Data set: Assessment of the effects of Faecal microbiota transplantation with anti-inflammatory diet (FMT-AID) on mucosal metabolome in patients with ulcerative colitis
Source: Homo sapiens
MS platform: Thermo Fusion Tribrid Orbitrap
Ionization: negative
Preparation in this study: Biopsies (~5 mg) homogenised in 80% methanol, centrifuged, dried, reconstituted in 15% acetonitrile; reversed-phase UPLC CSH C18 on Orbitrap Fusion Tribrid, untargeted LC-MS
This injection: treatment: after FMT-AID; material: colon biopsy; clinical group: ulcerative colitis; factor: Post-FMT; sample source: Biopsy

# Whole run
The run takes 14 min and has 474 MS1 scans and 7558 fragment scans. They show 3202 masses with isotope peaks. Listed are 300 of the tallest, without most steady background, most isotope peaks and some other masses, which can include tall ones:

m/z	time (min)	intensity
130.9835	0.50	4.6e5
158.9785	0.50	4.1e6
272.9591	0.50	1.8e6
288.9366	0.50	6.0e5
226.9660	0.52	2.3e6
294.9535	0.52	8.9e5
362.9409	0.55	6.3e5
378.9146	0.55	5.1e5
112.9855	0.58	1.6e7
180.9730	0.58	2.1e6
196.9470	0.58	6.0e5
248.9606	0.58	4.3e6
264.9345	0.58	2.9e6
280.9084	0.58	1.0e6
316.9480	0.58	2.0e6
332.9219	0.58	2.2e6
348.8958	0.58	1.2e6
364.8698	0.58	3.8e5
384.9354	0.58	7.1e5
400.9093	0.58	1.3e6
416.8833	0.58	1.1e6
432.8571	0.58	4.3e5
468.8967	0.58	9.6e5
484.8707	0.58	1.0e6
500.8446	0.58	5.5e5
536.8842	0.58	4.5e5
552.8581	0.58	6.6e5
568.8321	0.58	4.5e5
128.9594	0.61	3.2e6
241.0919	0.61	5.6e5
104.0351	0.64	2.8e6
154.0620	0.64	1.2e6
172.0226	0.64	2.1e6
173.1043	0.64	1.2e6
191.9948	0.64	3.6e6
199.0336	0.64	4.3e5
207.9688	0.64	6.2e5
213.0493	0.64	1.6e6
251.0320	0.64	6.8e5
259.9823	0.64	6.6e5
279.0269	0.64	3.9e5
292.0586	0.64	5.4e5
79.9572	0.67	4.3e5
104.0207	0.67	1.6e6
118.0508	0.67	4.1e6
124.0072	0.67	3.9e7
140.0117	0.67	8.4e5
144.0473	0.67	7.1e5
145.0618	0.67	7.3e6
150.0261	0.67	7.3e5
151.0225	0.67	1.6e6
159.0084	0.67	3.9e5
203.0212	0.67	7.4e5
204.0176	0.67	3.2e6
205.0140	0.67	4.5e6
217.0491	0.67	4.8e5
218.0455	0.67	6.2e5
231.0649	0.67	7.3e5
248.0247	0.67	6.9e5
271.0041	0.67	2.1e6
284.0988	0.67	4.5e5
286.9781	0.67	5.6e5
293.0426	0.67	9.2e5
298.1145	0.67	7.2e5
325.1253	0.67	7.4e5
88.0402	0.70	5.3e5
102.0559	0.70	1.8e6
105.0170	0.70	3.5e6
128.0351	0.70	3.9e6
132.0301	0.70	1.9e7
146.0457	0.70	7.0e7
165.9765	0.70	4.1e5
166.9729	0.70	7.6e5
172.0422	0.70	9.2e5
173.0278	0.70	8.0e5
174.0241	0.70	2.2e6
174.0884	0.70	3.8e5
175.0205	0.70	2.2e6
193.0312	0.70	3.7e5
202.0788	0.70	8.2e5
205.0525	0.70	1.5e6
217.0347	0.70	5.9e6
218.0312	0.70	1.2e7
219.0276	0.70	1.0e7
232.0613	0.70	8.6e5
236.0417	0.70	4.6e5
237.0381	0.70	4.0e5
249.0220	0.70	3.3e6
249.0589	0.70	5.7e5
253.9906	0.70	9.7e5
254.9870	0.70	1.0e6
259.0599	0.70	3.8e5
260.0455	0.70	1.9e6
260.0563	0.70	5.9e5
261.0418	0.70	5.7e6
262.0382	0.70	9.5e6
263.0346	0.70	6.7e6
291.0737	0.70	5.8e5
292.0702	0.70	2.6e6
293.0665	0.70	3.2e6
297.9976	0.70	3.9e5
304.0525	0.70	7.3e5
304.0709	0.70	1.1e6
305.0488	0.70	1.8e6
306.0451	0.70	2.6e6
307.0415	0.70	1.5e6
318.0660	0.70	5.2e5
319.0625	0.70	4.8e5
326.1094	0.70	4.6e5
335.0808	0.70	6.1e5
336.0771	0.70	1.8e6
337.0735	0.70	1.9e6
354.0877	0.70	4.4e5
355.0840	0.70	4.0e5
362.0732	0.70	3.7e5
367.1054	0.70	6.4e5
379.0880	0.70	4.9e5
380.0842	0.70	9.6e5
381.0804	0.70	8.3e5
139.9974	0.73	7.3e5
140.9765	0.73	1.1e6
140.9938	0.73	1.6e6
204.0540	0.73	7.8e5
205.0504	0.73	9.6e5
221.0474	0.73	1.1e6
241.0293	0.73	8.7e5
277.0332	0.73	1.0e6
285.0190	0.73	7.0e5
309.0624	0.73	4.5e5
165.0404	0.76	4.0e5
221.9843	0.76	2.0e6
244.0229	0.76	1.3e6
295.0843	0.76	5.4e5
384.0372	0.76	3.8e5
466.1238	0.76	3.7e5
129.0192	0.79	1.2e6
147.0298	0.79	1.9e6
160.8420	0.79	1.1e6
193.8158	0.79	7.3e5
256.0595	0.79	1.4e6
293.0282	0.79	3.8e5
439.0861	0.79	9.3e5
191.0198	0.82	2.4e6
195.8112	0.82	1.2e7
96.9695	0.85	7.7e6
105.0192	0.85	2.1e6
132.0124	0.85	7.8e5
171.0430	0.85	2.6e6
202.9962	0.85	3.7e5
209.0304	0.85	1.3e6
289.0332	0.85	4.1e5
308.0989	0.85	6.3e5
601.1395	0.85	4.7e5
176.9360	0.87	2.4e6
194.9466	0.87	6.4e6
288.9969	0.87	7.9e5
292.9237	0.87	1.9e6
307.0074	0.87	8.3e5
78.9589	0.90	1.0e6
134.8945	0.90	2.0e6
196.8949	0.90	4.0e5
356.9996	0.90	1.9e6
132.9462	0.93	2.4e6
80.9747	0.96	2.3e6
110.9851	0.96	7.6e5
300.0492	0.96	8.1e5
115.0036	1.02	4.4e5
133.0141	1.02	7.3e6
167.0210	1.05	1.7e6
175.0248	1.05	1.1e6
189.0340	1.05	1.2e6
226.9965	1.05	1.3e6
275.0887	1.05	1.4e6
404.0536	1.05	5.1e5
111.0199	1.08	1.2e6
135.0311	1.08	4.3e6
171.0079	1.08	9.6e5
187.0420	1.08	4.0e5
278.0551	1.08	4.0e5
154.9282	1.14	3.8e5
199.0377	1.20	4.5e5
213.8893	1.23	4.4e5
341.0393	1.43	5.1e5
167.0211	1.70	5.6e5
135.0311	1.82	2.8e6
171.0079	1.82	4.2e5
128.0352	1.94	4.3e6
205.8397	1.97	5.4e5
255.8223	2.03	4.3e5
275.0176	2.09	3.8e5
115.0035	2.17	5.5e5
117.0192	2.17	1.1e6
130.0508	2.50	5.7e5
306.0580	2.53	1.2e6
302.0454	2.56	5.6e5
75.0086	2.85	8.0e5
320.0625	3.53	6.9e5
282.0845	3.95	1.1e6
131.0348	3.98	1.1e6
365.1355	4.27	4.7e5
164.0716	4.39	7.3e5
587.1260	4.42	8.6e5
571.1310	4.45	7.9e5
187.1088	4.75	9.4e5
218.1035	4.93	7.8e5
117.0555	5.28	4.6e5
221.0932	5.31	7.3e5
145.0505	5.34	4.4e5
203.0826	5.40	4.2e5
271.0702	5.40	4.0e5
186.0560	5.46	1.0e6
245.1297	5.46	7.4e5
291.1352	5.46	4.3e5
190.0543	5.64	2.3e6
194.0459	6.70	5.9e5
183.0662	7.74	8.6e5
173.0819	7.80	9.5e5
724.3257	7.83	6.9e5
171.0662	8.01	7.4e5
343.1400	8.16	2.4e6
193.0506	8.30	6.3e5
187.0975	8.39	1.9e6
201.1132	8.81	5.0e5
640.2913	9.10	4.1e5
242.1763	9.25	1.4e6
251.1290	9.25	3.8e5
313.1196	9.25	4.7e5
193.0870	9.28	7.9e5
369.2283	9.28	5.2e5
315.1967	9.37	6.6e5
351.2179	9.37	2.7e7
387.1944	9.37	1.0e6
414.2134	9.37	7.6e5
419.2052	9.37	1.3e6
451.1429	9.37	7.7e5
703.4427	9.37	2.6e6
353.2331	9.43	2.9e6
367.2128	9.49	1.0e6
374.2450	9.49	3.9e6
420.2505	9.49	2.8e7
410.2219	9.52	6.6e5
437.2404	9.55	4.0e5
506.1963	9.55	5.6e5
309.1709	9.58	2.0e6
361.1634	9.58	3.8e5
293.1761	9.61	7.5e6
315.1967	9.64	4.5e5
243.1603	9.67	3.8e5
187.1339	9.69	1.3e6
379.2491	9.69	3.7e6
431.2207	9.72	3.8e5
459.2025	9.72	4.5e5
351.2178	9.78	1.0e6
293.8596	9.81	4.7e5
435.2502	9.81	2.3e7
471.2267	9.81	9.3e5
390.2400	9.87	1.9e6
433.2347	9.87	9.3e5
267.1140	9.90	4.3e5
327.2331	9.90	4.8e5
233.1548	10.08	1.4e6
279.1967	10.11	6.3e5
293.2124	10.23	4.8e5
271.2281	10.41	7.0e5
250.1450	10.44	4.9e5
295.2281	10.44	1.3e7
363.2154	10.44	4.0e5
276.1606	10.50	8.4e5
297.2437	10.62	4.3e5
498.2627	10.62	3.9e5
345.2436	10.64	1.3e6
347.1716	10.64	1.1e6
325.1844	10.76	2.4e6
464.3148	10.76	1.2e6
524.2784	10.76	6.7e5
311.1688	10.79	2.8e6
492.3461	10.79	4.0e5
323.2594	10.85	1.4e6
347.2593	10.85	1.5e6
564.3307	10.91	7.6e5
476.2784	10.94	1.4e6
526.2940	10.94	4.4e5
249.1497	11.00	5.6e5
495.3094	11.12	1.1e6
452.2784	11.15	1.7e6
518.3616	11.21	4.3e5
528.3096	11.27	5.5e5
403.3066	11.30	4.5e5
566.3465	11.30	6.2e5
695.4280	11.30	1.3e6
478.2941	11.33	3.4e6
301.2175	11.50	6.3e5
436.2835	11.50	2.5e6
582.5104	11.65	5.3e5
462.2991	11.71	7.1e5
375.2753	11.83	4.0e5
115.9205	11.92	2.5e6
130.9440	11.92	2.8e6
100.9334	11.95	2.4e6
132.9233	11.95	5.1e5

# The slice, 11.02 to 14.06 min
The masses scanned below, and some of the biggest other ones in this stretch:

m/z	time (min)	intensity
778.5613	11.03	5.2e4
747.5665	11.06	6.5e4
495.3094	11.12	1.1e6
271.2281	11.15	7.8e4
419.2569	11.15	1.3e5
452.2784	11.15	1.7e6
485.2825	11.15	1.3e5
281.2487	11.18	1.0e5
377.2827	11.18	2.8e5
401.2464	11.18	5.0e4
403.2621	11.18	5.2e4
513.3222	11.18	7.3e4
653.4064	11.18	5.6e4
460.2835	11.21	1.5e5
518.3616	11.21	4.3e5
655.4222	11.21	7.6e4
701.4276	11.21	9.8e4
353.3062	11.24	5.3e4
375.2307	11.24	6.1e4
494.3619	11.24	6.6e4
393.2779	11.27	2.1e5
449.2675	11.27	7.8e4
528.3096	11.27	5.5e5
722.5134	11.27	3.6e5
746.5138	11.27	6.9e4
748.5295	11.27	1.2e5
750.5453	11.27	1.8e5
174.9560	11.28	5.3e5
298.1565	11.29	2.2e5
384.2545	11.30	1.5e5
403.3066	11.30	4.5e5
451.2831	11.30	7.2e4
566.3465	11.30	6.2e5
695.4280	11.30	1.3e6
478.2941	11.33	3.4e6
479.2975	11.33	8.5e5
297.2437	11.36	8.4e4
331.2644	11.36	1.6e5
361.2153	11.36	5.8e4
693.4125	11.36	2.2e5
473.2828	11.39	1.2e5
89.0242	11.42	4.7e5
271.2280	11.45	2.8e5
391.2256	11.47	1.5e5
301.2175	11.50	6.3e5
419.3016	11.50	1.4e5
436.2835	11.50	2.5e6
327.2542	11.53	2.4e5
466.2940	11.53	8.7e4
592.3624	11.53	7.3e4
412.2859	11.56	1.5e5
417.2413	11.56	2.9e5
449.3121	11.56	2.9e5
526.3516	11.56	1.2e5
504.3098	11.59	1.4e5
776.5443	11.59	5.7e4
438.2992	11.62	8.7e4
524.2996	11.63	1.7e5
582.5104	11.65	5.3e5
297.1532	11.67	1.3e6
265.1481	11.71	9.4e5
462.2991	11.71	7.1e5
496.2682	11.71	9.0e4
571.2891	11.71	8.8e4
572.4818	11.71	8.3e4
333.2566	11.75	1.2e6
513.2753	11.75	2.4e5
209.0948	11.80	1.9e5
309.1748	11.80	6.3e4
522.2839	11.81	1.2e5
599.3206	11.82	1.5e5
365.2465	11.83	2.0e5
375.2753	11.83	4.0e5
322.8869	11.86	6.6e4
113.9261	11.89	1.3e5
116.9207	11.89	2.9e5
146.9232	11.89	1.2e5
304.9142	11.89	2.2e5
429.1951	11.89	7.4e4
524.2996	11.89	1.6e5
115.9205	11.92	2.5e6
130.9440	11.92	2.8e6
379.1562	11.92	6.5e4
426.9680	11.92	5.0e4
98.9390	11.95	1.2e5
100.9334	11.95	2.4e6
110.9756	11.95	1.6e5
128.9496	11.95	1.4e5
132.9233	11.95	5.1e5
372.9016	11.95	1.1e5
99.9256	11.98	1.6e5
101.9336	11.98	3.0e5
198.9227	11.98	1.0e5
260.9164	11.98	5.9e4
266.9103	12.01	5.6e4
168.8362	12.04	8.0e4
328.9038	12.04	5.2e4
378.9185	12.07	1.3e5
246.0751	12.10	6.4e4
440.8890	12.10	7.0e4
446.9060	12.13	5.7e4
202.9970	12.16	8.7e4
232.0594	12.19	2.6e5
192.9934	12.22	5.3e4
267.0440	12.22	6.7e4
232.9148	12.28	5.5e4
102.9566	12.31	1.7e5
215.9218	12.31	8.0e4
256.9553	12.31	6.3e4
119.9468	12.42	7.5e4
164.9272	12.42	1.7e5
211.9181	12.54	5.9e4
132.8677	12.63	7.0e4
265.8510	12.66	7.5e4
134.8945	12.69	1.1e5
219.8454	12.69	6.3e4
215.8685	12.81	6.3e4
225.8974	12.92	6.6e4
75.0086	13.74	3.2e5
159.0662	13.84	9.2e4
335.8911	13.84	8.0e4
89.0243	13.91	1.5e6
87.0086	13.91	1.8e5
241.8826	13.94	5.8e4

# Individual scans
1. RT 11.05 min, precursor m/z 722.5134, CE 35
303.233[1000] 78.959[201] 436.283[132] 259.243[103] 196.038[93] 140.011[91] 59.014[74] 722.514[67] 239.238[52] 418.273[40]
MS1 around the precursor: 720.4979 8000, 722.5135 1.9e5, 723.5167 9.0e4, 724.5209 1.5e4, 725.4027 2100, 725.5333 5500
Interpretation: C41H73NO7P-; most likely C41H74NO7P as [M-H]-. No structure assigned. Likely class: Glycerophospholipids.
Fragment ions: 59.014 C2H3O2-; 78.959 O3P-; 140.011 C2H7NO4P-; 196.038 C5H11NO5P-; 239.238 C16H31O-; 259.243 C19H31-; 303.233 C20H31O2-; 418.273 C21H41NO5P-; 436.283 C21H43NO6P-; 722.514 C41H73NO7P- precursor

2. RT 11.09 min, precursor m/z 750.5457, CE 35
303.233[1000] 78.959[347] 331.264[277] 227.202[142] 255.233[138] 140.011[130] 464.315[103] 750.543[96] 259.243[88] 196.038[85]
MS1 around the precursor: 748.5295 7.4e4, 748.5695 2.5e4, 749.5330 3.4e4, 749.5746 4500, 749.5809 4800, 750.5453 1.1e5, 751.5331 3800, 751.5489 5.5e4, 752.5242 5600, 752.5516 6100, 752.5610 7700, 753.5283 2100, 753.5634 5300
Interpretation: C43H77NO7P-; most likely C43H78NO7P as [M-H]-. No structure assigned. Likely class: Glycerophospholipids.
Fragment ions: 78.959 O3P-; 140.011 C2H7NO4P-; 196.038 C5H11NO5P-; 227.202 C14H27O2-; 255.233 C16H31O2-; 259.243 C19H31-; 303.233 C20H31O2-; 331.264 C22H35O2-; 464.315 C23H47NO6P-; 750.543 C43H77NO7P- precursor

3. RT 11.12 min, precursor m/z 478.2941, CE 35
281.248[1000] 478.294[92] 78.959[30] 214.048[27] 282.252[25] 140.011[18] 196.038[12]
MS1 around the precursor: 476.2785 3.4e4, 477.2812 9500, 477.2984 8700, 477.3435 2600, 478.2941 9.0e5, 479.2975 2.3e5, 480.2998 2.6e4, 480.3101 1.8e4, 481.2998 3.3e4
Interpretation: LPE 18:1, C23H46NO7P, [M-H]-; lysophosphatidylethanolamine by its class-specific fragments. Double-bond position and branching are not determined.
Fragment ions: 281.248 C18H33O2-; 478.294 C23H45NO7P- precursor

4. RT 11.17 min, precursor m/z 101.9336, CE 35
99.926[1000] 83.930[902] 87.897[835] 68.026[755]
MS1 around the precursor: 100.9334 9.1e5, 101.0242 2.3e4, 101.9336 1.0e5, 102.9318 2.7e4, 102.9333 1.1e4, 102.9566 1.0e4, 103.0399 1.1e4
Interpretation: Likely inorganic or metal-containing ion.

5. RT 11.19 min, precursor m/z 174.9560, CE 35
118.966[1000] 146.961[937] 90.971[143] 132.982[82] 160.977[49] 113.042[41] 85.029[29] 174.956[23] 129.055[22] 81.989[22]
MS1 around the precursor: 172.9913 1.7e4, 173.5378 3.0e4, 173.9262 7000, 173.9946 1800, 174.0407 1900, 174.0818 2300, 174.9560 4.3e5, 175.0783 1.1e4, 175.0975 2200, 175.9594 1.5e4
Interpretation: Likely calcium adduct ion: CaC3H3O6-.

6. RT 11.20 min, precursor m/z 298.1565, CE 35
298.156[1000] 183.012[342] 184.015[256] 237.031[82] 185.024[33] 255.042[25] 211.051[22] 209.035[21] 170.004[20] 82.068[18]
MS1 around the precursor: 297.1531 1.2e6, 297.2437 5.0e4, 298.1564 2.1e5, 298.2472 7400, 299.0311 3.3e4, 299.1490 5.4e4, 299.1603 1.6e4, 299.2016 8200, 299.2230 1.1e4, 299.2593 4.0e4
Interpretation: C16H25O3S-; most likely C16H26O3S as [M-H]-. No structure assigned. Likely class: Benzene and substituted derivatives. The selected precursor is its M+1 isotope peak.

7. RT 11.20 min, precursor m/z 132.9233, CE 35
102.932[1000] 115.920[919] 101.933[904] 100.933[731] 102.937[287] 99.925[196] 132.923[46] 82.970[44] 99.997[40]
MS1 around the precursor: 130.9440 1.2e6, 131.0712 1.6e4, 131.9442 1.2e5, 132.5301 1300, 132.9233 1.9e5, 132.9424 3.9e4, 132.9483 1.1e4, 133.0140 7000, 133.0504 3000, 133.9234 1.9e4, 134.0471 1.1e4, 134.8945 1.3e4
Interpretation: Likely inorganic or metal-containing ion.

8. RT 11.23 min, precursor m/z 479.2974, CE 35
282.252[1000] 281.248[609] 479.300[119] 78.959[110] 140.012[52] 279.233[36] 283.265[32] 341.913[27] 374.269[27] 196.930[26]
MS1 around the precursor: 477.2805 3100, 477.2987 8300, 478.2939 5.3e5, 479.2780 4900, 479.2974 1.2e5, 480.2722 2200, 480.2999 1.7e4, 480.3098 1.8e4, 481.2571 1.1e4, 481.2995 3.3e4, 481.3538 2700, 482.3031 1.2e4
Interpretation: Ion formula C23H45NO7P-; adduct and structure open. The selected precursor is its M+1 isotope peak.

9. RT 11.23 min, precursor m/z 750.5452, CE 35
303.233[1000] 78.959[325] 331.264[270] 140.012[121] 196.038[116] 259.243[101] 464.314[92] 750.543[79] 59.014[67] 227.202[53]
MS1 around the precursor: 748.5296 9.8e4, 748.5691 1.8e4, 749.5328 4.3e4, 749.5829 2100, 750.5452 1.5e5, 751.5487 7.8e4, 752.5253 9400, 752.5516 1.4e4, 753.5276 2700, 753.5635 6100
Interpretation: C43H77NO7P-; most likely C43H78NO7P as [M-H]-. No structure assigned. Likely class: Glycerophospholipids.
Fragment ions: 59.014 C2H3O2-; 78.959 O3P-; 140.012 C2H7NO4P-; 196.038 C5H11NO5P-; 227.202 C14H27O2-; 259.243 C19H31-; 303.233 C20H31O2-; 331.264 C22H35O2-; 464.314 C23H47NO6P-; 750.543 C43H77NO7P- precursor

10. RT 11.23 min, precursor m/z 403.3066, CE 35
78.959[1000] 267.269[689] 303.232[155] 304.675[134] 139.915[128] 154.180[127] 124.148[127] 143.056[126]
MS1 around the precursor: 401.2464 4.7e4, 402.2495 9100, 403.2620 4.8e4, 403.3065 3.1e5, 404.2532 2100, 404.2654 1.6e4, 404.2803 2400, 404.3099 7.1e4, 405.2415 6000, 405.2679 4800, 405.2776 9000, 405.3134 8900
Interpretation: Tentative composition C22H43O6-.

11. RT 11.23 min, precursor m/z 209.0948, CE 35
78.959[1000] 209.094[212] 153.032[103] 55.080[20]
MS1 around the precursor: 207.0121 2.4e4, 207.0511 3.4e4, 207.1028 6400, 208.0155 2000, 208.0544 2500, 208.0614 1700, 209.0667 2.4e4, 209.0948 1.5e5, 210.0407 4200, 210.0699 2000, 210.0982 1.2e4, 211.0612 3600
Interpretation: C8H18O4P-; most likely C8H19O4P as [M-H]-. No structure assigned. Likely class: Organic phosphoric acids and derivatives.
Fragment ions: 78.959 O3P-; 153.032 C4H10O4P- (loss of C4H8); 209.094 C8H18O4P- precursor
Structure candidates for C8H19O4P [M-H]-, most likely first: Di-n-butyl phosphate, CCCCOP(=O)(O)OCCCC, p=36%; Octyl dihydrogen phosphate, CCCCCCCCOP(=O)(O)O, p=5%; other, p=59%

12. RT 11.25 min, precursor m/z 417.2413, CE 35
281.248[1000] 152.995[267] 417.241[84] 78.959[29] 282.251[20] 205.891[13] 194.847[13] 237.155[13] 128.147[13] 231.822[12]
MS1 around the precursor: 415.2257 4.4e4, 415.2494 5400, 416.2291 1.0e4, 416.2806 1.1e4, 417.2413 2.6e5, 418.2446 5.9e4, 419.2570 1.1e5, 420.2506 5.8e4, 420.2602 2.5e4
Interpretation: [M-H]- of C21H39O6P; a weak lead is CPA(18:1(9Z)/0:0), CCCCCCCCC=CCCCCCCCC(=O)OCC1COP(=O)(O)O1 or something close to it. Likely class: Glycerophospholipids.
Fragment ions: 152.995 C3H6O5P-; 281.248 C18H33O2-; 417.241 C21H38O6P- precursor

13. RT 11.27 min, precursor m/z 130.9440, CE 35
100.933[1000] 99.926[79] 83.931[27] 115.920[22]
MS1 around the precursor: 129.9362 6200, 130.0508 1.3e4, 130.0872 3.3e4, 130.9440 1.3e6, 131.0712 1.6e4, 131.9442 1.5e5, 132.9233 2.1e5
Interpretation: Likely inorganic or metal-containing ion.

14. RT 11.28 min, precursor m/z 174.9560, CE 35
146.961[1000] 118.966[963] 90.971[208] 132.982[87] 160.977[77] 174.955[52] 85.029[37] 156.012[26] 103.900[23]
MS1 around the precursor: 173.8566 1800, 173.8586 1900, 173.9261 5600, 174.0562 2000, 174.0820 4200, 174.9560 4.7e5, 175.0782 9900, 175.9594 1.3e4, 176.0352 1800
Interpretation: Likely calcium adduct ion: CaC3H3O6-.

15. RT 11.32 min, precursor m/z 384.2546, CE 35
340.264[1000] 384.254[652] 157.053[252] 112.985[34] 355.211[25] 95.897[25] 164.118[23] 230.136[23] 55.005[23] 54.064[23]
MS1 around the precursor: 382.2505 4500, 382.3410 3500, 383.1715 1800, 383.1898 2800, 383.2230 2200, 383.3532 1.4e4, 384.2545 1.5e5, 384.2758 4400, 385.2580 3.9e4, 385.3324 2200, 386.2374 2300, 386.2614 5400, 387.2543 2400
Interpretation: C24H34NO3-; most likely C24H35NO3 as [M-H]-. No structure assigned.
Fragment ions: 157.053 C10H7NO-•; 340.264 C23H34NO- (loss of CO2); 384.254 C24H34NO3- precursor

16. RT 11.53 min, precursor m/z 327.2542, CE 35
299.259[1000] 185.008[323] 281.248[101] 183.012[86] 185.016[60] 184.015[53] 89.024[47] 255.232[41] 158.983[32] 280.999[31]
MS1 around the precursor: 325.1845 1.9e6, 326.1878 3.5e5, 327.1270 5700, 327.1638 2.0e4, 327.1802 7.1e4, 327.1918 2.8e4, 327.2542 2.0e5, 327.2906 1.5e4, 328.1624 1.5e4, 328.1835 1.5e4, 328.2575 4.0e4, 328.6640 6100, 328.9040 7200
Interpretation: Ion formula C19H35O4-; adduct and structure open. Likely class: Fatty Acyls.
Fragment ions: 89.024 C3H5O3-; 255.232 C16H31O2- (loss of C3H4O2); 281.248 C18H33O2- (loss of CH2O2); 299.259 C18H35O3- (loss of CO)

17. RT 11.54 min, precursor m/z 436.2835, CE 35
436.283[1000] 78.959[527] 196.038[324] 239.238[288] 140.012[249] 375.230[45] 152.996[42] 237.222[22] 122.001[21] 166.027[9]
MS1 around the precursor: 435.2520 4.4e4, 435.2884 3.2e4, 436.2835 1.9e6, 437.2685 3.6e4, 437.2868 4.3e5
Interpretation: Ion formula C21H43NO6P-; adduct and structure open. Likely class: Glycerophospholipids.
Fragment ions: 78.959 O3P-; 140.012 C2H7NO4P-; 152.996 C3H6O5P-; 196.038 C5H11NO5P-; 237.222 C16H29O-; 239.238 C16H31O-; 375.230 C19H36O5P- (loss of C2H7NO); 436.283 C21H43NO6P- precursor

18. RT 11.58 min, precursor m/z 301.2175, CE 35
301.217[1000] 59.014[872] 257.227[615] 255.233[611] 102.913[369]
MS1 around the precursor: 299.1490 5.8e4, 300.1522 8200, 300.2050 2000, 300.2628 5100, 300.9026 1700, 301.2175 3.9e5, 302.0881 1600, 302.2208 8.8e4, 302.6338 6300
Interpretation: C20H29O2-; most likely C20H30O2 as [M-H]-. No structure assigned.
Fragment ions: 59.014 C2H3O2-; 257.227 C19H29- (loss of CO2); 301.217 C20H29O2- precursor

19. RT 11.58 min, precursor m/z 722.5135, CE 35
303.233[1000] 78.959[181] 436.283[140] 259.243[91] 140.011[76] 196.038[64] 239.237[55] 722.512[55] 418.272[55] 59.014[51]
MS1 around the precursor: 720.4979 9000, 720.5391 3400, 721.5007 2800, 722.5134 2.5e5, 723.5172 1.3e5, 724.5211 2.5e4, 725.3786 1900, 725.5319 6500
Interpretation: C41H73NO7P-; most likely C41H74NO7P as [M-H]-. No structure assigned. Likely class: Glycerophospholipids.
Fragment ions: 59.014 C2H3O2-; 78.959 O3P-; 140.011 C2H7NO4P-; 196.038 C5H11NO5P-; 239.237 C16H31O-; 259.243 C19H31-; 303.233 C20H31O2-; 418.272 C21H41NO5P-; 436.283 C21H43NO6P-; 722.512 C41H73NO7P- precursor

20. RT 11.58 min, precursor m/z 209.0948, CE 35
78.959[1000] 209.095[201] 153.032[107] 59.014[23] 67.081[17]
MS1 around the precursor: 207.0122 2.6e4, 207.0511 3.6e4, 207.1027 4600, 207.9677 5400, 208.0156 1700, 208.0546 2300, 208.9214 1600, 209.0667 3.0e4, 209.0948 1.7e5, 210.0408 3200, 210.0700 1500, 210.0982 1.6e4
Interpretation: C8H18O4P-; most likely C8H19O4P as [M-H]-. No structure assigned. Likely class: Organic phosphoric acids and derivatives.
Fragment ions: 78.959 O3P-; 153.032 C4H10O4P- (loss of C4H8); 209.095 C8H18O4P- precursor
Structure candidates for C8H19O4P [M-H]-, most likely first: Di-n-butyl phosphate, CCCCOP(=O)(O)OCCCC, p=36%; bis(2-methylpropyl) hydrogen phosphate, CC(C)COP(=O)(O)OCC(C)C, p=5%; ditert-butyl hydrogen phosphate, CC(C)(C)OP(=O)(O)OC(C)(C)C, p=4%; other, p=55%

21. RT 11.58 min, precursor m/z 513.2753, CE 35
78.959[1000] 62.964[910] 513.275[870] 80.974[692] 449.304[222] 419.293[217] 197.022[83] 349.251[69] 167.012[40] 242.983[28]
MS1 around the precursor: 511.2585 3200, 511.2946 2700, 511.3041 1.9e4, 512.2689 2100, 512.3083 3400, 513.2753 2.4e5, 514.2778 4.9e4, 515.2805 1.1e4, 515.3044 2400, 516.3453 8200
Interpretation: Level 4: C23H47O8P2-.
Fragment ions: 78.959 O3P-; 80.974 H2O3P-; 349.251 C18H38O4P-; 419.293 C22H44O5P- (loss of CH3O3P); 513.275 C23H47O8P2- precursor

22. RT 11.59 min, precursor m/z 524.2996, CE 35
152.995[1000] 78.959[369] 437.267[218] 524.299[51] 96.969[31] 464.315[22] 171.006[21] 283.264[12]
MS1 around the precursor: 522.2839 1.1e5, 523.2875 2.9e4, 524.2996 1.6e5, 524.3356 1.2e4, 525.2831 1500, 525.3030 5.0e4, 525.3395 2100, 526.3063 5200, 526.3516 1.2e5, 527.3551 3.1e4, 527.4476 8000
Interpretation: C24H48NO9P, seen as [M-H]-: LPS 18:0. Branching and the place of the chain on the backbone are not determined. Belongs to lysophosphatidylserine.
Fragment ions: 78.959 O3P-; 152.995 C3H6O5P-; 171.006 C3H8O6P-; 283.264 C18H35O2-; 437.267 C21H42O7P- (loss of C3H5NO2); 524.299 C24H47NO9P- precursor

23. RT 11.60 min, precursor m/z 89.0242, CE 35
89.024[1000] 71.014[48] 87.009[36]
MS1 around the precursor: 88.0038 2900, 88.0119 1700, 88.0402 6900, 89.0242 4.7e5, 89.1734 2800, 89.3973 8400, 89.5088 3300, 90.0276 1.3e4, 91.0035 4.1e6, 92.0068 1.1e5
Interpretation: C3H5O3-; most likely C3H6O3 as [M-H]-. No structure assigned.
Fragment ions: 71.014 C3H3O2- (loss of H2O); 89.024 C3H5O3- precursor
Structure candidates for C3H6O3 [M-H]-, most likely first: Lactic acid, CC(O)C(=O)O, p=36%; Dihydroxyacetone, O=C(CO)CO, p=8%; other, p=56%

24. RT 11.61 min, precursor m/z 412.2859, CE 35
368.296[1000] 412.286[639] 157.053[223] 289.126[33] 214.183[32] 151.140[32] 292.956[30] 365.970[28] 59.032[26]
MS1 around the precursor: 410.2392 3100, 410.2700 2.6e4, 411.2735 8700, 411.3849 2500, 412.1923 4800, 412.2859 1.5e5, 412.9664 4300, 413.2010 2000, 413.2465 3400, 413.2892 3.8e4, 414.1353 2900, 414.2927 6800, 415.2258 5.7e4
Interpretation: Ion formula C26H38NO3-; adduct and structure open.
Fragment ions: 157.053 C10H7NO-•; 368.296 C25H38NO- (loss of CO2); 412.286 C26H38NO3- precursor
Structure candidates for C26H39NO3 [M-H]-, most likely first: CC(C)N(C(=O)C1CCC2C3CC=C4C=C(C(=O)O)CCC4C3CCC12C)C(C)C, p=14%; CC(C)N(C(=O)C1CCC2C3CCC4=C(CCC(C(=O)O)=C4)C3CCC12C)C(C)C, p=10%; CC(C)CC(NC(=O)C1(C)CCCC2(C)c3ccc(C(C)C)cc3CCC12)C(=O)O, p=6%; other, p=70%

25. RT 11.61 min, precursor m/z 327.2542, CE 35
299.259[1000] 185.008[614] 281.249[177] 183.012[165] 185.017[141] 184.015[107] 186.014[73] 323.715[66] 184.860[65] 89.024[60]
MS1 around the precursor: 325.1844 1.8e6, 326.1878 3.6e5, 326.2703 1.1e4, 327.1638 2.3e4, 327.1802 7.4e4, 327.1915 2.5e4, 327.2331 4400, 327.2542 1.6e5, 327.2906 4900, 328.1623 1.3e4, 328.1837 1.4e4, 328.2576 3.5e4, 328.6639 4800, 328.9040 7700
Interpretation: Ion formula C19H35O4-; adduct and structure open.
Fragment ions: 89.024 C3H5O3-; 281.249 C18H33O2- (loss of CH2O2); 299.259 C18H35O3- (loss of CO)

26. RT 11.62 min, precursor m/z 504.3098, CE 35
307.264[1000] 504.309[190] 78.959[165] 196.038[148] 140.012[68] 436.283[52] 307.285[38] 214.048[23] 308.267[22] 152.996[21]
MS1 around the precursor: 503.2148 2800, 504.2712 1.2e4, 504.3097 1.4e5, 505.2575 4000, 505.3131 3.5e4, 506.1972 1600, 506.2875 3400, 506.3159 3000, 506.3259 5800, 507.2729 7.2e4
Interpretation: LPE 20:2, C25H48NO7P, [M-H]-; lysophosphatidylethanolamine by its class-specific fragments. The chain is known only by its carbons and double bonds.
Fragment ions: 78.959 O3P-; 140.012 C2H7NO4P-; 196.038 C5H11NO5P-; 307.264 C20H35O2-; 436.283 C21H43NO6P- (loss of C4H4O); 504.309 C25H47NO7P- precursor

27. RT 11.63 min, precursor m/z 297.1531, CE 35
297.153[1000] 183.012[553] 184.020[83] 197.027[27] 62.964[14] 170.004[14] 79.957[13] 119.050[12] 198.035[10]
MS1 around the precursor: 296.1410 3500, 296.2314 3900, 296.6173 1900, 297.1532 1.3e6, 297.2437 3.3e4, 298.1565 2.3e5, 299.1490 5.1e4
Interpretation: Ion formula C16H25O3S-; adduct and structure open. Likely class: Benzene and substituted derivatives.
Fragment ions: 183.012 C8H7O3S-; 184.020 C8H8O3S-•; 197.027 C9H9O3S-; 297.153 C16H25O3S- precursor

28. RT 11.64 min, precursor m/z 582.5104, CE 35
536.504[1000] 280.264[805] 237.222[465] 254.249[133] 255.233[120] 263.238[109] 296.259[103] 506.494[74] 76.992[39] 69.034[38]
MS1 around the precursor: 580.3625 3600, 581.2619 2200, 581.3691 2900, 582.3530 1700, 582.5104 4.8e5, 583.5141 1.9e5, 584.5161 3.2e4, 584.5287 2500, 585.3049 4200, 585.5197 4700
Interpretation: Ion formula C35H68NO5-; adduct and structure open. Likely class: Sphingolipids.
Fragment ions: 237.222 C16H29O-; 254.249 C16H32NO-; 255.233 C16H31O2-; 263.238 C18H31O-; 280.264 C18H34NO-; 296.259 C18H34NO2-; 506.494 C33H64NO2- (loss of C2H4O3); 536.504 C34H66NO3- (loss of CH2O2)

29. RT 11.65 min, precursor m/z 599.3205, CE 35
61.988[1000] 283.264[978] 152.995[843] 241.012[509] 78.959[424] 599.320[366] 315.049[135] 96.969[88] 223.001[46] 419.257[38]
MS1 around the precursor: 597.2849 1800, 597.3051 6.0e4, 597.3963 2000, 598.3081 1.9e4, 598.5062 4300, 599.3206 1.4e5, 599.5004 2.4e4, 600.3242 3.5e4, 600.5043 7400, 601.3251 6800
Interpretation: [M-H]- of LPI 18:0, C27H53O12P (rule-based lipid annotation).
Fragment ions: 78.959 O3P-; 96.969 H2O4P-; 152.995 C3H6O5P-; 223.001 C6H8O7P-; 241.012 C6H10O8P-; 283.264 C18H35O2-; 599.320 C27H52O12P- precursor

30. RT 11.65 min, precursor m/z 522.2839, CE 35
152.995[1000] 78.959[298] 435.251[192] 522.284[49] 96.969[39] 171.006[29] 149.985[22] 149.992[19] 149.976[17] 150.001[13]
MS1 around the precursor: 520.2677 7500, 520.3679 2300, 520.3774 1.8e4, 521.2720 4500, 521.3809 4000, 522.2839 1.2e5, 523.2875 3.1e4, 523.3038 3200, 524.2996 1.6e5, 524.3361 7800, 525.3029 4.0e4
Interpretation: Ion formula C24H45NO9P-; adduct and structure open. Likely class: Glycerophospholipids.
Fragment ions: 78.959 O3P-; 152.995 C3H6O5P-; 435.251 C21H40O7P- (loss of C3H5NO2); 522.284 C24H45NO9P- precursor

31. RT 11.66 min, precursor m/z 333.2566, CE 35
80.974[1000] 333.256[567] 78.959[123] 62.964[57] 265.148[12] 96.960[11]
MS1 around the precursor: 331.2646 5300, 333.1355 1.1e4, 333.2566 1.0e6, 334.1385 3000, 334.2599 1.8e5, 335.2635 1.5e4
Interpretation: C18H38O3P-; most likely C18H39O3P as [M-H]-. No structure assigned.
Fragment ions: 78.959 O3P-; 80.974 H2O3P-; 333.256 C18H38O3P- precursor
Structure candidates for C18H39O3P [M-H]-, most likely first: CCCCCCCCCCCCCCCCCCO[PH](=O)O, p=29%; octadecan-3-yl dihydrogen phosphite, CCCCCCCCCCCCCCCC(CC)OP(O)O, p=3%; CC(C)CCCCCCCCCCCCCCCOP(O)O (in silico), p=3%; other, p=65%

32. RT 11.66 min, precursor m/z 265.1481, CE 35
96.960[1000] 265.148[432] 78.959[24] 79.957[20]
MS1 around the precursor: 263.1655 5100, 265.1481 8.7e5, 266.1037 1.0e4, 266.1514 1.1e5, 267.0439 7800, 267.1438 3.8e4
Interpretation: Dodecyl sulfate, CCCCCCCCCCCCOS(=O)(=O)O or a close isomer (C12H26O4S, [M-H]-). Likely class: Organic sulfuric acids and derivatives.
Fragment ions: 96.960 HO4S-; 265.148 C12H25O4S- precursor

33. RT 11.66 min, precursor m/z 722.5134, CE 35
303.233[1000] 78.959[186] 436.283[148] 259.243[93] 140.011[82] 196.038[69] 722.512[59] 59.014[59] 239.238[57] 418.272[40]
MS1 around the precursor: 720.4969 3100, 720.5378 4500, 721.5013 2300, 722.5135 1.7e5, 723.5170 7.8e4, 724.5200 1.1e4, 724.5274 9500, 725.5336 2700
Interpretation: C41H73NO7P-; most likely C41H74NO7P as [M-H]-. No structure assigned. Likely class: Glycerophospholipids.
Fragment ions: 59.014 C2H3O2-; 78.959 O3P-; 140.011 C2H7NO4P-; 196.038 C5H11NO5P-; 239.238 C16H31O-; 259.243 C19H31-; 303.233 C20H31O2-; 436.283 C21H43NO6P-; 722.512 C41H73NO7P- precursor

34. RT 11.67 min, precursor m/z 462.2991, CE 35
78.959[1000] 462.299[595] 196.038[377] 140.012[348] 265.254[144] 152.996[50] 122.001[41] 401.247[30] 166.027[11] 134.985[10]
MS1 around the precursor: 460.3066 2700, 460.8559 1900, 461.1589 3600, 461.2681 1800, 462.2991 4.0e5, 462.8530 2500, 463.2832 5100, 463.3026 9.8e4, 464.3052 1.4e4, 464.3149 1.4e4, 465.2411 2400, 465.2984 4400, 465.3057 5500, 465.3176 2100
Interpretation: C23H45NO6P-; most likely C23H46NO6P as [M-H]-. No structure assigned. Likely class: Glycerophospholipids.
Fragment ions: 78.959 O3P-; 122.001 C2H5NO3P-; 140.012 C2H7NO4P-; 152.996 C3H6O5P-; 196.038 C5H11NO5P-; 265.254 C18H33O-; 462.299 C23H45NO6P- precursor

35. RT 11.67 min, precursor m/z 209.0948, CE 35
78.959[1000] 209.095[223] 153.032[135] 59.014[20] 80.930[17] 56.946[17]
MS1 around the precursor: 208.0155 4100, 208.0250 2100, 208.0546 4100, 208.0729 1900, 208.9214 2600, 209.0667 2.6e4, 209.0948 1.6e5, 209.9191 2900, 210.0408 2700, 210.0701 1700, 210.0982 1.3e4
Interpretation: C8H18O4P-; most likely C8H19O4P as [M-H]-. No structure assigned. Likely class: Organic phosphoric acids and derivatives.
Fragment ions: 78.959 O3P-; 153.032 C4H10O4P- (loss of C4H8); 209.095 C8H18O4P- precursor
Structure candidates for C8H19O4P [M-H]-, most likely first: Di-n-butyl phosphate, CCCCOP(=O)(O)OCCCC, p=16%; Octyl dihydrogen phosphate, CCCCCCCCOP(=O)(O)O, p=6%; other, p=78%

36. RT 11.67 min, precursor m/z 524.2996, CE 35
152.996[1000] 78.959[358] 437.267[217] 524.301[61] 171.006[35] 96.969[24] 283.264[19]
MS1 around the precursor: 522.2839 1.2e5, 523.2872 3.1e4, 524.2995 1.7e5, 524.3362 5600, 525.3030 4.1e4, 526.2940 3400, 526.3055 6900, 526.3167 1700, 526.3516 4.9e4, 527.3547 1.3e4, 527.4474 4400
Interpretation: LPS 18:0, C24H48NO9P, [M-H]- (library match).
Fragment ions: 78.959 O3P-; 152.996 C3H6O5P-; 171.006 C3H8O6P-; 283.264 C18H35O2-; 437.267 C21H42O7P- (loss of C3H5NO2); 524.301 C24H47NO9P- precursor

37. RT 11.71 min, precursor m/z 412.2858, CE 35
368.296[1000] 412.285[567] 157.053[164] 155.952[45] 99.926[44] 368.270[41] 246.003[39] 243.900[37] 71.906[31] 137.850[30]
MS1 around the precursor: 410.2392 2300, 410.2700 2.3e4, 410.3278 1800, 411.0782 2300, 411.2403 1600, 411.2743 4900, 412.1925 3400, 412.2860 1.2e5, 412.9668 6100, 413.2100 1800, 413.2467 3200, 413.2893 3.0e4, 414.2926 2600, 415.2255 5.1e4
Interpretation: C26H38NO3-; most likely C26H39NO3 as [M-H]-. No structure assigned.
Fragment ions: 157.053 C10H7NO-•; 368.296 C25H38NO- (loss of CO2); 412.285 C26H38NO3- precursor

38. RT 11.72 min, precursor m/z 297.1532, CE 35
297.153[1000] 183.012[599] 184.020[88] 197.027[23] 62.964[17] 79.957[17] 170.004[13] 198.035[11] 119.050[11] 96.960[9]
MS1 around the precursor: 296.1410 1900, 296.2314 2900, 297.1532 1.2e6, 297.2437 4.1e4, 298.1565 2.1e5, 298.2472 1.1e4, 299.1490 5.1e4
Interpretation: C16H25O3S-; most likely C16H26O3S as [M-H]-. No structure assigned. Likely class: Benzene and substituted derivatives.
Fragment ions: 183.012 C8H7O3S-; 184.020 C8H8O3S-•; 297.153 C16H25O3S- precursor
Structure candidates for C16H26O3S [M-H]-, most likely first: 4-decan-3-ylbenzenesulfonic acid, CCCCCCCC(CC)c1ccc(S(=O)(=O)O)cc1, p=19%; 4-decan-2-ylbenzenesulfonic acid, CCCCCCCCC(C)c1ccc(S(=O)(=O)O)cc1, p=7%; 4-decylbenzenesulfonic acid, CCCCCCCCCCc1ccc(S(=O)(=O)O)cc1, p=5%; 4-decan-5-ylbenzenesulfonic acid, CCCCCC(CCCC)c1ccc(S(=O)(=O)O)cc1, p=4%; C10-LAS, CCCCCCC(CCC)c1ccc(S(=O)(=O)O)cc1, p=4%; other, p=61%

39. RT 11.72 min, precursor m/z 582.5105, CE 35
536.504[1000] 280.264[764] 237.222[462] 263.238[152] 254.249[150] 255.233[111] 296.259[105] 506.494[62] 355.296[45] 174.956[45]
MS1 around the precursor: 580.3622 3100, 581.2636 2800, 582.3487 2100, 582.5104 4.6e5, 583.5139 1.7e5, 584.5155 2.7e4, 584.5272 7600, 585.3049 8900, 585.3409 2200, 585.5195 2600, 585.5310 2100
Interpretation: Ion formula C35H68NO5-; adduct and structure open. Likely class: Sphingolipids.
Fragment ions: 237.222 C16H29O-; 254.249 C16H32NO-; 255.233 C16H31O2-; 263.238 C18H31O-; 280.264 C18H34NO-; 296.259 C18H34NO2-; 506.494 C33H64NO2- (loss of C2H4O3); 536.504 C34H66NO3- (loss of CH2O2)

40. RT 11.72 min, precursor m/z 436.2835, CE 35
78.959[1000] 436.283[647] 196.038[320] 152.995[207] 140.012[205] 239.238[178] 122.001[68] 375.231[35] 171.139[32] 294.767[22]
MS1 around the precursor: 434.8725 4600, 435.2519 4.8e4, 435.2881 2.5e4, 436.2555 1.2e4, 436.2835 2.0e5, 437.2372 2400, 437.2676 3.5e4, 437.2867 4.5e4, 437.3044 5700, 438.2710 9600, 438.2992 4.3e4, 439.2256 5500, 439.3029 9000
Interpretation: Ion formula C21H43NO6P-; adduct and structure open. Likely class: Glycerophospholipids.
Fragment ions: 78.959 O3P-; 122.001 C2H5NO3P-; 140.012 C2H7NO4P-; 152.995 C3H6O5P-; 196.038 C5H11NO5P-; 239.238 C16H31O-; 436.283 C21H43NO6P- precursor

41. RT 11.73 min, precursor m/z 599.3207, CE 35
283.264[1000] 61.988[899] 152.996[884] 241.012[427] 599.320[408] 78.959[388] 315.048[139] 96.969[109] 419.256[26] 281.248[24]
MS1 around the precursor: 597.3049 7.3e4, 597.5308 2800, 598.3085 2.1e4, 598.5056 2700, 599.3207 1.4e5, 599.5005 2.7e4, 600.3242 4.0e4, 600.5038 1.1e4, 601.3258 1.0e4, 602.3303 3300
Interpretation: LPI 18:0, C27H53O12P, [M-H]-; lysophosphatidylinositol by its class-specific fragments. The spectrum gives chain length, not branching or attachment site.
Fragment ions: 78.959 O3P-; 96.969 H2O4P-; 152.996 C3H6O5P-; 241.012 C6H10O8P-; 283.264 C18H35O2-; 315.048 C9H16O10P-; 599.320 C27H52O12P- precursor

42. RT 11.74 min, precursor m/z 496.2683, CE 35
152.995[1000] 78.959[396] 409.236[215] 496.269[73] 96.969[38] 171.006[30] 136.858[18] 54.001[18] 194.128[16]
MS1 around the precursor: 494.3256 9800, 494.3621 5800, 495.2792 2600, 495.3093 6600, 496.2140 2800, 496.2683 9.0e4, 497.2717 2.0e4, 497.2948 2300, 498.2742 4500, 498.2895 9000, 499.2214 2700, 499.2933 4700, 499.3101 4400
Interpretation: Likely the lipid LPS 16:0 (C22H44NO9P, [M-H]-).
Fragment ions: 78.959 O3P-; 152.995 C3H6O5P-; 409.236 C19H38O7P- (loss of C3H5NO2); 496.269 C22H43NO9P- precursor

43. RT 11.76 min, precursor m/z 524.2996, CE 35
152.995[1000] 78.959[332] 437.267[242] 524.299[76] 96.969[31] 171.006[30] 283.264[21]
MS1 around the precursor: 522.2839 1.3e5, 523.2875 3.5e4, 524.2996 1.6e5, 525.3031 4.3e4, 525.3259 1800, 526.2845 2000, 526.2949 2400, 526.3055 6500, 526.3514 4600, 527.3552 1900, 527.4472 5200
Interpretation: Lipid LPS 18:0 (C24H48NO9P, [M-H]-), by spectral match. The spectrum gives chain length, not branching or attachment site. Belongs to lysophosphatidylserine.
Fragment ions: 78.959 O3P-; 152.995 C3H6O5P-; 171.006 C3H8O6P-; 283.264 C18H35O2-; 437.267 C21H42O7P- (loss of C3H5NO2); 524.299 C24H47NO9P- precursor

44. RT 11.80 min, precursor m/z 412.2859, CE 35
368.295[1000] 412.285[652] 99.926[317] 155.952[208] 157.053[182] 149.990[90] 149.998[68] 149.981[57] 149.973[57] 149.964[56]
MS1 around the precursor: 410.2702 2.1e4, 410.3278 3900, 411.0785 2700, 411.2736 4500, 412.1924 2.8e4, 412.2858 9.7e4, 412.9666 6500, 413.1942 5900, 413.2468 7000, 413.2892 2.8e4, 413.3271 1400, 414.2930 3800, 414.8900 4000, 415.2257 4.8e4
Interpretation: Ion formula C26H38NO3-; adduct and structure open. A better scan would help confirm this.
Fragment ions: 157.053 C10H7NO-•; 368.295 C25H38NO- (loss of CO2); 412.285 C26H38NO3- precursor
Structure candidates for C26H39NO3 [M-H]-, most likely first: CC(C)N(C(=O)C1CCC2C3CC=C4C=C(C(=O)O)CCC4C3CCC12C)C(C)C, p=12%; CC(C)N(C(=O)C1CCC2C3CCC4=C(CCC(C(=O)O)=C4)C3CCC12C)C(C)C, p=8%; CC(C)CC(NC(=O)C1(C)CCCC2(C)c3ccc(C(C)C)cc3CCC12)C(=O)O, p=5%; other, p=75%

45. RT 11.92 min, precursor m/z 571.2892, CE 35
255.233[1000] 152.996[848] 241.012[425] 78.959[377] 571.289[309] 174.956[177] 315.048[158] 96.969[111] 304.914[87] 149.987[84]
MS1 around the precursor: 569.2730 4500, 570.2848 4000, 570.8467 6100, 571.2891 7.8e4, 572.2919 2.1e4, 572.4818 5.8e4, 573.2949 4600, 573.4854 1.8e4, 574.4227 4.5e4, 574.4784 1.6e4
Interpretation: LPI 16:0, C25H49O12P, [M-H]-; lysophosphatidylinositol by its class-specific fragments. Branching and the place of the chain on the backbone are not determined.
Fragment ions: 78.959 O3P-; 96.969 H2O4P-; 152.996 C3H6O5P-; 241.012 C6H10O8P-; 255.233 C16H31O2-; 315.048 C9H16O10P-; 571.289 C25H48O12P- precursor

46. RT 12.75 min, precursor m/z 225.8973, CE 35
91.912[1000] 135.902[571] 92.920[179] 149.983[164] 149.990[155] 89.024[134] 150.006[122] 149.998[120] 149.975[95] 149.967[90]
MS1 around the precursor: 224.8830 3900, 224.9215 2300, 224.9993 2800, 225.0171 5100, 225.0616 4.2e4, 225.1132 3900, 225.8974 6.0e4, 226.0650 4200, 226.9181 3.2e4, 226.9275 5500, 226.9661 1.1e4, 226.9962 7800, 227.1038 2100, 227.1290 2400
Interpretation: Likely inorganic or metal-containing ion.

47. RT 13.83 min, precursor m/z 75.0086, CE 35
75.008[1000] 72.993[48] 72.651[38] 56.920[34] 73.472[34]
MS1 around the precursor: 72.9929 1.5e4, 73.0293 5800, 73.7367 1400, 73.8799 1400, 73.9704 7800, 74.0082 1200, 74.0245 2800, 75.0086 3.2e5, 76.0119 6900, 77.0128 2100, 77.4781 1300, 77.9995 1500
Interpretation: Ion formula C2H3O3-; adduct and structure open. A better scan would help confirm this.

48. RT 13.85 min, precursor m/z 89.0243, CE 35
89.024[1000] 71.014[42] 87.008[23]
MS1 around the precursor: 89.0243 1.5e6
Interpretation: [M-H]- of C3H6O3; best candidate, uncertain: Lactic acid, CC(O)C(=O)O. A better scan would help confirm this.
Fragment ions: 71.014 C3H3O2- (loss of H2O); 89.024 C3H5O3- precursor
Structure candidates for C3H6O3 [M-H]-, most likely first: Lactic acid, CC(O)C(=O)O, p=68%; Dihydroxyacetone, O=C(CO)CO, p=9%; other, p=23%

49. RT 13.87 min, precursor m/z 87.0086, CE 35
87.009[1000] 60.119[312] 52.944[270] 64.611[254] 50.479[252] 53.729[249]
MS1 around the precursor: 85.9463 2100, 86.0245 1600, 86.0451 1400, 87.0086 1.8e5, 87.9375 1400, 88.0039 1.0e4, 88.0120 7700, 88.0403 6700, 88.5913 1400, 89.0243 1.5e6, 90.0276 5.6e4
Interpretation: Ion formula C3H3O3-; adduct and structure open. May be an in-source fragment. Some main peaks are unassigned, so the spectrum may be mixed.

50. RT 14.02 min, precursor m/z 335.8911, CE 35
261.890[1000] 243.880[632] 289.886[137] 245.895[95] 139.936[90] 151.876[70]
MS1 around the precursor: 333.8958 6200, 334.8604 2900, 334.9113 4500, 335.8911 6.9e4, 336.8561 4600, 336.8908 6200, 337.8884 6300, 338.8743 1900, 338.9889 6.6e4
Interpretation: Likely inorganic or metal-containing ion.

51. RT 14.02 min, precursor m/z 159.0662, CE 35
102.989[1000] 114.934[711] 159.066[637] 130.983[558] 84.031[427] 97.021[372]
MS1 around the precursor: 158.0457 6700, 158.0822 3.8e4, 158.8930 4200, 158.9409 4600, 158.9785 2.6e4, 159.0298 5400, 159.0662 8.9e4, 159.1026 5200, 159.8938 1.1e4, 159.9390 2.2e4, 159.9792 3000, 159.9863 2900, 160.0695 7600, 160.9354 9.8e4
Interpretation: Tentative composition C7H11O4-. Some main peaks are unassigned, so the spectrum may be mixed.

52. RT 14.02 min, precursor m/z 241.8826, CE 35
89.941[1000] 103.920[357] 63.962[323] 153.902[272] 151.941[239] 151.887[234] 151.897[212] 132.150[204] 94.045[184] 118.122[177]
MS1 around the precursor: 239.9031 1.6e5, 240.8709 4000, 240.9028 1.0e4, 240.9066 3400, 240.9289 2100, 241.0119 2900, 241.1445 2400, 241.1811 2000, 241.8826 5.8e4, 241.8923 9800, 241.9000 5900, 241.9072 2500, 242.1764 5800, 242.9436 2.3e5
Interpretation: Likely inorganic or metal-containing ion.

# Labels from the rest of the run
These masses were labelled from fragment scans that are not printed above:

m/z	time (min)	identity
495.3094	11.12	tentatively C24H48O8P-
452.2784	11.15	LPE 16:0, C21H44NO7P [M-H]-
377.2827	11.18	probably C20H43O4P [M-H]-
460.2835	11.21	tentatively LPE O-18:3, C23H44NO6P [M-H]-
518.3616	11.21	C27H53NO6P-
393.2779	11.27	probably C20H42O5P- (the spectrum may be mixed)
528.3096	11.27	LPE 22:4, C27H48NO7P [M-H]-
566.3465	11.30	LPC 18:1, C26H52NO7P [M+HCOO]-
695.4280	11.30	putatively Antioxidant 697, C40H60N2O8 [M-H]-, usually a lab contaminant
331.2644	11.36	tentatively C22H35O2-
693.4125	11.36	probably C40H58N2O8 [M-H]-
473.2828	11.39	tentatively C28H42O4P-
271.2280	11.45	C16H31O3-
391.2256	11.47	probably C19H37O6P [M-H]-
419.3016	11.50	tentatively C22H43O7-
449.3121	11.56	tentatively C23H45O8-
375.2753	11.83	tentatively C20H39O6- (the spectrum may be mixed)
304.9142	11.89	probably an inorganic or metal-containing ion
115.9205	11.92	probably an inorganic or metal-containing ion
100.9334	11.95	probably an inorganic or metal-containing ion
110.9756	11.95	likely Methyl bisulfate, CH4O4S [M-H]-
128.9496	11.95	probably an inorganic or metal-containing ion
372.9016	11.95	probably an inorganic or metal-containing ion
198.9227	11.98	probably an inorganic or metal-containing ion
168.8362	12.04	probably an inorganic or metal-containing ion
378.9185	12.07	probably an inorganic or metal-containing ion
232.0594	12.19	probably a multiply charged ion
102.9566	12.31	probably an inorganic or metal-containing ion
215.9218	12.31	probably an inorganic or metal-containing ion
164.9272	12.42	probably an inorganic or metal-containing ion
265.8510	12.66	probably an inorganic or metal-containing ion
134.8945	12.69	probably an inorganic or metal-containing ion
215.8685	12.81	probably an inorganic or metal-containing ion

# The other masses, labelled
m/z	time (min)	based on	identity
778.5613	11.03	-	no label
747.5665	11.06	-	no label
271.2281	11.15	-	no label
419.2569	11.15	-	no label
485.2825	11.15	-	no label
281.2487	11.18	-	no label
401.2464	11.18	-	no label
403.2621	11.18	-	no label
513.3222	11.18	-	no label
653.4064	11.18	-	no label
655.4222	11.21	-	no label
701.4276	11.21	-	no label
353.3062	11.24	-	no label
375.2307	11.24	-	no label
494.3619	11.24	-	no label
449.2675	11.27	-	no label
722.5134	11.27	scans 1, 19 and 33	probably C41H74NO7P [M-H]-
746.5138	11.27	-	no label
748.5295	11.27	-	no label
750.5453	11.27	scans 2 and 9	probably C43H78NO7P [M-H]-
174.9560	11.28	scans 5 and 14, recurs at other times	probably a calcium adduct ion (perhaps background, or a peak's tail)
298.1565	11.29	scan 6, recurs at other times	perhaps an isotope peak of C16H25O3S- (perhaps background, or a peak's tail)
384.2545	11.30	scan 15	probably C24H35NO3 [M-H]-
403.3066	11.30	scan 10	tentatively C22H43O6-
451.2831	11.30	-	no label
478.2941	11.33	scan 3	LPE 18:1, C23H46NO7P [M-H]-
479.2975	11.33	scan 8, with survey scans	probably an isotope peak of 478.2941
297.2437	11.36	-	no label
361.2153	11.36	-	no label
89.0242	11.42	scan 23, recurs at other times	probably C3H6O3 [M-H]- (perhaps background, or a peak's tail)
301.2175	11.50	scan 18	probably C20H30O2 [M-H]-
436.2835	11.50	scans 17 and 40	C21H43NO6P-
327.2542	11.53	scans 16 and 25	C19H35O4-
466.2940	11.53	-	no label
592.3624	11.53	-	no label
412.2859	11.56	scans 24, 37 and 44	probably C26H39NO3 [M-H]-
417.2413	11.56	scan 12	tentatively CPA(18:1(9Z)/0:0) or an isomer, C21H39O6P [M-H]-
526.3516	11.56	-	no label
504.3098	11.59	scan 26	LPE 20:2, C25H48NO7P [M-H]-
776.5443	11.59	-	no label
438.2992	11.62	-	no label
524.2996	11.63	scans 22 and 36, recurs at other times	putatively LPS 18:0, C24H48NO9P [M-H]- (perhaps background, or a peak's tail)
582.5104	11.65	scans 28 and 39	C35H68NO5-
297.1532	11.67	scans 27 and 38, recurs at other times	probably C16H26O3S [M-H]- (perhaps background, or a peak's tail)
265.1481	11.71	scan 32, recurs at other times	Dodecyl sulfate or an isomer, C12H26O4S [M-H]-, usually a lab contaminant (perhaps background, or a peak's tail)
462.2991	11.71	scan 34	probably C23H46NO6P [M-H]-
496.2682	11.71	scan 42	likely LPS 16:0, C22H44NO9P [M-H]-
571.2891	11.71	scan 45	LPI 16:0, C25H49O12P [M-H]-
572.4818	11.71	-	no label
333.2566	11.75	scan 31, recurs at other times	probably C18H39O3P [M-H]- (perhaps background, or a peak's tail)
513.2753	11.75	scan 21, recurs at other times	C23H47O8P2- (perhaps background, or a peak's tail)
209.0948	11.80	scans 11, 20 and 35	probably C8H19O4P [M-H]-
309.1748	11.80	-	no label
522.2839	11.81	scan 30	C24H45NO9P-
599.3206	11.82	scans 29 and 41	LPI 18:0, C27H53O12P [M-H]-
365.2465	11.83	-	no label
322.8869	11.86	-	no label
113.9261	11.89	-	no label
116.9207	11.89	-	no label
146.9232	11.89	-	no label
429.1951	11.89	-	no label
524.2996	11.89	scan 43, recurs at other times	putatively LPS 18:0, C24H48NO9P [M-H]- (perhaps background, or a peak's tail)
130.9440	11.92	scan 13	probably an inorganic or metal-containing ion
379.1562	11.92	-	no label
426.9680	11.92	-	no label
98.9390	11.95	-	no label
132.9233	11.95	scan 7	probably an inorganic or metal-containing ion
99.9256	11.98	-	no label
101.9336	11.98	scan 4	probably an inorganic or metal-containing ion
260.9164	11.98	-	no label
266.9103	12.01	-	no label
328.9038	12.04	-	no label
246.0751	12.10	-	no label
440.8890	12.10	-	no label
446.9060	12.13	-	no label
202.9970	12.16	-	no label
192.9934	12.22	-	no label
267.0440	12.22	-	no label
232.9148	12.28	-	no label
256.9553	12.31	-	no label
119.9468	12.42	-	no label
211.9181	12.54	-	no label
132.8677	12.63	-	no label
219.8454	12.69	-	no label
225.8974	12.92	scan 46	probably an inorganic or metal-containing ion
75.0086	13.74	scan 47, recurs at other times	probably C2H3O3- (perhaps background, or a peak's tail)
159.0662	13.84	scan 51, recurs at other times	tentatively C7H11O4- (the spectrum may be mixed) (perhaps background, or a peak's tail)
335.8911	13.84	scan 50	probably an inorganic or metal-containing ion
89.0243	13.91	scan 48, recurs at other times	tentatively Lactic acid, C3H6O3 [M-H]- (perhaps background, or a peak's tail)
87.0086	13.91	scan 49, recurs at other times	probably C3H3O3- (the spectrum may be mixed) (perhaps background, or a peak's tail)
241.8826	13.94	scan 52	probably an inorganic or metal-containing ion